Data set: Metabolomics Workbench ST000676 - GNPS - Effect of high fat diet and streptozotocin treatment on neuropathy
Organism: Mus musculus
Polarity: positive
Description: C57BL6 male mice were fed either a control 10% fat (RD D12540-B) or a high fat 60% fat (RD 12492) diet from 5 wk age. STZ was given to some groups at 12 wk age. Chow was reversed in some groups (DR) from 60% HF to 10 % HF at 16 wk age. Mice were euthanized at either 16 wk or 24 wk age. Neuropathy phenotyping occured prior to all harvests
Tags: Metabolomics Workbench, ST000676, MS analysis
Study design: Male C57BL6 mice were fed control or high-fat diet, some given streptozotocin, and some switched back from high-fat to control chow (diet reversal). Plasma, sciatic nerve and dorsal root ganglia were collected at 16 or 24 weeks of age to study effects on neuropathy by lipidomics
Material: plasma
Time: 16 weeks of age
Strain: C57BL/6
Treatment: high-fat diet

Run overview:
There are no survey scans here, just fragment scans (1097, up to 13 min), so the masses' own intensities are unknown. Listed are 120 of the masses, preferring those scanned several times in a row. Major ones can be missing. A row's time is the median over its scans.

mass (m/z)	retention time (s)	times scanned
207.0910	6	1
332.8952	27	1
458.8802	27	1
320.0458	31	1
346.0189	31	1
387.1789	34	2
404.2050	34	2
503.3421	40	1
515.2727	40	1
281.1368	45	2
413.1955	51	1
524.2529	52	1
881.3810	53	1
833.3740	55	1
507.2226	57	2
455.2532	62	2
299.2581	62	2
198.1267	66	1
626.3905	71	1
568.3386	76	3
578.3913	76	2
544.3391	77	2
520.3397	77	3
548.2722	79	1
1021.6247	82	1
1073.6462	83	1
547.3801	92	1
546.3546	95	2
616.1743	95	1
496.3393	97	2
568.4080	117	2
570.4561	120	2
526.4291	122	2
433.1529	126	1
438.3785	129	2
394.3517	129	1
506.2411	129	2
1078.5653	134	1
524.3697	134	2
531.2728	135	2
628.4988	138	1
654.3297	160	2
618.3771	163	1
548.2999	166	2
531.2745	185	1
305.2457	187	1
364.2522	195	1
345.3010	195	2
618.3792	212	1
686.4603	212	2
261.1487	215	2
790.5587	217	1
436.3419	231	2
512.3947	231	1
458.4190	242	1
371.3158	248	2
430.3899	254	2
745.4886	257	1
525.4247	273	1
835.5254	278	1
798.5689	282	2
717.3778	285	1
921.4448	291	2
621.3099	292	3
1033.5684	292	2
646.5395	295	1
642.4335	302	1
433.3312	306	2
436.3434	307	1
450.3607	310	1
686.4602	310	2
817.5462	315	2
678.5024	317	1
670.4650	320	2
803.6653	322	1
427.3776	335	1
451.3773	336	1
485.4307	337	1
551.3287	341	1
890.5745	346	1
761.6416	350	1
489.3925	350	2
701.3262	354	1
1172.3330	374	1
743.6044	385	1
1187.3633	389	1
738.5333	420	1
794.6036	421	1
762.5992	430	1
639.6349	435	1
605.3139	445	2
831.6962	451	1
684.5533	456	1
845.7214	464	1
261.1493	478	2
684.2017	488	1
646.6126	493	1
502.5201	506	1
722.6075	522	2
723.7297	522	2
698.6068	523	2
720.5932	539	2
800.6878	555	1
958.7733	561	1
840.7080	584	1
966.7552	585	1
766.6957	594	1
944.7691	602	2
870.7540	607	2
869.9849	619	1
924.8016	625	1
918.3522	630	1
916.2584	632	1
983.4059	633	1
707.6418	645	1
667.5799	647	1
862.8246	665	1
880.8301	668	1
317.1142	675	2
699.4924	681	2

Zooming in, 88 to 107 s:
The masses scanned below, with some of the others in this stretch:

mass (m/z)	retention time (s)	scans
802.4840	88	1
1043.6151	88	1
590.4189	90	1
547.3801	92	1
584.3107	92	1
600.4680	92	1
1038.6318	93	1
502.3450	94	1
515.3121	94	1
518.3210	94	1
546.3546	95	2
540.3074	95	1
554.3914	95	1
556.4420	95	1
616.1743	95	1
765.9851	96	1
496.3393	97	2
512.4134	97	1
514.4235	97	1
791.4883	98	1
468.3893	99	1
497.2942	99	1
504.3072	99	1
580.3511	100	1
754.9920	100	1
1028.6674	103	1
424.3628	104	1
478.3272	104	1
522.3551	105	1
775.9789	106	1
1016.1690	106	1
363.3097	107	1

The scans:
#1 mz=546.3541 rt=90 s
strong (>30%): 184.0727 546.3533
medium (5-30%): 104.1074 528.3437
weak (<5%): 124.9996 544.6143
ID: Level 3: LPC 20:3 | C28H52NO7P | [M+H]+.
Annotated peaks:
  546.3533 C28H53NO7P+ precursor
  528.3437 C28H51NO6P+ loss of H2O
  184.0727 C5H15NO4P+
  124.9996 C2H6O4P+
  104.1074 C5H14NO+

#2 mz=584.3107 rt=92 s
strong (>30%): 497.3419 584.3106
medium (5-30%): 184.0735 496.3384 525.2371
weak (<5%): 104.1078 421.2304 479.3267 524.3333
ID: Comes out with scan 1, and the two masses fit one molecule, C28H52NO7P, as [M+H]+ there and [M+K]+ here. A weak lead: LPC 20:3, C28H52NO7P, [M+K]+. This ion alone may not settle the call. (p = 0.66).
Annotated peaks:
  584.3106 C28H52KNO7P+ precursor
  525.2371 C25H43KO7P+ loss of C3H9N
  497.3419 C28H50O5P+ loss of H2KNO2
  479.3267 C28H48O4P+
  104.1078 C5H14NO+

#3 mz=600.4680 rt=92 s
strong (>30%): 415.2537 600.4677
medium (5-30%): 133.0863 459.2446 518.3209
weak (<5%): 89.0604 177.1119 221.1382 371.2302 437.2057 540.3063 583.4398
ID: [M+NH4]+ of C30H62O10; a weak lead is Polidocanol, CCCCCCCCCCCCOCCOCCOCCOCCOCCOCCOCCOCCOCCO or something close to it. (p = 0.66). Likely class: Organooxygen compounds.
Annotated peaks:
  600.4677 C30H66NO10+ precursor
  583.4398 C30H63O10+ loss of NH3
  415.2537 C18H39O10+
  221.1382 C10H21O5+
  177.1119 C8H17O4+
  133.0863 C6H13O3+
  89.0604 C4H9O2+

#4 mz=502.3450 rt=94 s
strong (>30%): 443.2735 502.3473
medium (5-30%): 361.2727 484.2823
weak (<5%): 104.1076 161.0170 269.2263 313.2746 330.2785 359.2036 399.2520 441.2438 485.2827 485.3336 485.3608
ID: Neutral losses: C3H9N to 443.2735. Fragments with one fitting formula: 104.1076 C5H14NO+. Formula: undetermined. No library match.

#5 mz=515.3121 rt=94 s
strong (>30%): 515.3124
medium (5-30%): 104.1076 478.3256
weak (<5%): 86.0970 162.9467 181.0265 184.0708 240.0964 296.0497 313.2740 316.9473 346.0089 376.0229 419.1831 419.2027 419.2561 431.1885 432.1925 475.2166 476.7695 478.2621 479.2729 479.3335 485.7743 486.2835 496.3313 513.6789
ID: Neutral losses: HCl to 479.3335. Fragments with one fitting formula: 104.1076 C5H14NO+, 86.0970 C5H12N+. Formula: undetermined. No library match.

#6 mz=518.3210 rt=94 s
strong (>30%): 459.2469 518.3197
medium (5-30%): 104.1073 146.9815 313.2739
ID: [M+Na]+ of LPC 16:0, C24H50NO7P; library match, given at the level the spectrum supports.
Annotated peaks:
  518.3197 C24H50NNaO7P+ precursor
  459.2469 C21H41NaO7P+ loss of C3H9N
  313.2739 C19H37O3+
  146.9815 C2H5NaO4P+
  104.1073 C5H14NO+

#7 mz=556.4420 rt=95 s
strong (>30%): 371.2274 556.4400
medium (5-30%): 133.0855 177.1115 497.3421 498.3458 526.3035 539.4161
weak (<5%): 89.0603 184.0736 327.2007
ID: [M+NH4]+ of C28H58O9; a weak lead is Octaethylene glycol monododecyl ether, CCCCCCCCCCCCOCCOCCOCCOCCOCCOCCOCCOCCO or something close to it. (p = 0.57).
Annotated peaks:
  556.4400 C28H62NO9+ precursor
  539.4161 C28H59O9+ loss of NH3
  371.2274 C16H35O9+
  327.2007 C14H31O8+
  177.1115 C8H17O4+
  133.0855 C6H13O3+
  89.0603 C4H9O2+

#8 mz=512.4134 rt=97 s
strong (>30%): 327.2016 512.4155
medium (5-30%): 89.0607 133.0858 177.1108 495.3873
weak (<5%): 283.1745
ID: Likely formula C26H54O8 ([M+NH4]+, ion C26H58NO8+). (p = 0.97). Likely class: Organooxygen compounds.
Annotated peaks:
  512.4155 C26H58NO8+ precursor
  495.3873 C26H55O8+ loss of NH3
  327.2016 C14H31O8+
  283.1745 C12H27O7+
  177.1108 C8H17O4+
  133.0858 C6H13O3+
  89.0607 C4H9O2+
Ranked candidates for C26H54O8 [M+NH4]+:
  Dodecylheptaglycol, CCCCCCCCCCCCOCCOCCOCCOCCOCCOCCOCCO: 0.18
  CCCCCCCCCCC(C)OCCOCCOCCOCCOCCOCCOCCO (in silico): 0.07
  CCCCCCCC(CCCC)OCCOCCOCCOCCOCCOCCOCCO: 0.06
  not listed: 0.69

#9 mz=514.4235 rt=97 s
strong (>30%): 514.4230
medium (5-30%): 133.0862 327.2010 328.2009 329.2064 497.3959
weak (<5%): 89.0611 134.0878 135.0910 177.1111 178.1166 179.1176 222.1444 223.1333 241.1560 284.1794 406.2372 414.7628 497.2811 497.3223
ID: Neutral losses: NH3 to 497.3959. Fragments with one fitting formula: 135.0910 C8H11N2+. Formula: undetermined. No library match.

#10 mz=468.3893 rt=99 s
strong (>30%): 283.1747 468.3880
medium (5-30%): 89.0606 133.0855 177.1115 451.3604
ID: Likely formula C24H50O7 ([M+NH4]+, ion C24H54NO7+). (p = 0.98).
Annotated peaks:
  468.3880 C24H54NO7+ precursor
  451.3604 C24H51O7+ loss of NH3
  283.1747 C12H27O7+
Ranked candidates for C24H50O7 [M+NH4]+:
  Hexaethylene glycol monododecyl ether, CCCCCCCCCCCCOCCOCCOCCOCCOCCOCCO: 0.45
  CCCCCCCCCCC(C)OCCOCCOCCOCCOCCOCCO (in silico): 0.04
  CCCCCCCC(CCCC)OCCOCCOCCOCCOCCOCCO: 0.03
  not listed: 0.48

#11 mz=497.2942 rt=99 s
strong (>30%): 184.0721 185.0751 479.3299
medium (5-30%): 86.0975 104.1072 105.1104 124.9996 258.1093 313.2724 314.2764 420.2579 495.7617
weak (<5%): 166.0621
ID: Fragments with one fitting formula: 104.1072 C5H14NO+, 86.0975 C5H12N+. Formula: undetermined. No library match.

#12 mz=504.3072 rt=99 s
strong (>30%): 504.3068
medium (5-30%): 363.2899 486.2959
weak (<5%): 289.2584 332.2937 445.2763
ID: lysophosphatidylethanolamine; LPE 20:3; C25H46NO7P; [M+H]+.
Annotated peaks:
  504.3068 C25H47NO7P+ precursor
  486.2959 C25H45NO6P+ loss of H2O
  363.2899 C23H39O3+
  332.2937 C22H38NO+

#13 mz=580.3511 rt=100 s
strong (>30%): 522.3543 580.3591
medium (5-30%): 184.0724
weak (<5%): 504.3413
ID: Ranked ion formulas (unconfirmed): C28H56NO7P2+, score 0.42. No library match.

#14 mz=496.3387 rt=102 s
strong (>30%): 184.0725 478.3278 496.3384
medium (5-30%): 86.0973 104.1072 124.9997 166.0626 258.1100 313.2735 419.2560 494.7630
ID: Comes out with scan 6, and the two masses fit one molecule, C24H50NO7P, as [M+Na]+ there and [M+H]+ here. Level 3: LPC 16:0 | C24H50NO7P | [M+H]+.
Annotated peaks:
  496.3384 C24H51NO7P+ precursor
  478.3278 C24H49NO6P+ loss of H2O
  419.2560 C21H40O6P+
  313.2735 C19H37O3+
  258.1100 C8H21NO6P+
  184.0725 C5H15NO4P+
  166.0626 C5H13NO3P+
  124.9997 C2H6O4P+
  104.1072 C5H14NO+
  86.0973 C5H12N+

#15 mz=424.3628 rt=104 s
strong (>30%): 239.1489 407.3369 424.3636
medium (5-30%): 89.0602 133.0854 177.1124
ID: [M+NH4]+ of C22H46O6; probably Laureth-5, CCCCCCCCCCCCOCCOCCOCCOCCOCCO or a near isomer. (p = 0.78). Likely class: Organooxygen compounds.
Annotated peaks:
  424.3636 C22H50NO6+ precursor
  407.3369 C22H47O6+ loss of NH3
  239.1489 C10H23O6+

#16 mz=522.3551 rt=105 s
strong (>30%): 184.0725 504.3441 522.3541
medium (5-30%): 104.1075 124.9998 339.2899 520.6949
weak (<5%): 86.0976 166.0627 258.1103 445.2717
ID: Lipid: LPC 18:1 (C26H52NO7P, [M+H]+).
Annotated peaks:
  522.3541 C26H53NO7P+ precursor
  504.3441 C26H51NO6P+ loss of H2O
  445.2717 C23H42O6P+
  339.2899 C21H39O3+
  258.1103 C8H21NO6P+
  184.0725 C5H15NO4P+
  166.0627 C5H13NO3P+
  124.9998 C2H6O4P+
  104.1075 C5H14NO+

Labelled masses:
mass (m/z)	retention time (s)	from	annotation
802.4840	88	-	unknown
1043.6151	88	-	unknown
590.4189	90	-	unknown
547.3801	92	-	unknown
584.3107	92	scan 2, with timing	probably [M+K]+ of the molecule that gives 546.3546 (LPC 20:3)
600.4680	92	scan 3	tentatively Polidocanol or an isomer, C30H62O10 [M+NH4]+, usually a lab contaminant
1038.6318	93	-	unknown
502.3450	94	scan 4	unknown
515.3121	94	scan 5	unknown
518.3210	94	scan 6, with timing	probably [M+Na]+ of the molecule that gives 496.3393 (LPC 16:0)
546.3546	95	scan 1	LPC 20:3, C28H52NO7P [M+H]+
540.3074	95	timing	probably [M+2Na-H]+ of the molecule that gives 496.3393 (LPC 16:0)
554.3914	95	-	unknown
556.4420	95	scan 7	tentatively Octaethylene glycol monododecyl ether or an isomer, C28H58O9 [M+NH4]+, usually a lab contaminant
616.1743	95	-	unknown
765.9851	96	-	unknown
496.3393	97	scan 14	LPC 16:0, C24H50NO7P [M+H]+
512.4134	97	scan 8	probably C26H54O8 [M+NH4]+, in a PEG-type series, so probably a contaminant
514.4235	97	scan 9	unknown
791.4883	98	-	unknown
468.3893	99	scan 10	probably C24H50O7 [M+NH4]+, in a PEG-type series, so probably a contaminant
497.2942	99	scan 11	unknown
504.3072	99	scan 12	LPE 20:3, C25H46NO7P [M+H]+
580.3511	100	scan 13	unknown
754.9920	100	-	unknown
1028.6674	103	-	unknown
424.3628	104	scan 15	likely Laureth-5 or an isomer, C22H46O6 [M+NH4]+, usually a lab contaminant
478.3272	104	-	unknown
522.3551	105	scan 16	LPC 18:1, C26H52NO7P [M+H]+
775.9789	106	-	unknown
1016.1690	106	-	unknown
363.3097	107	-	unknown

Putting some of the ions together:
- At 95 s, 2 masses probably come from one molecule, LPC 20:3 (C28H52NO7P): 546.3546 [M+H]+ and 584.3107 [M+K]+.
- At 97 s, 3 masses probably come from one molecule, LPC 16:0 (C24H50NO7P): 496.3393 [M+H]+, 518.3210 [M+Na]+ and 540.3074 [M+2Na-H]+.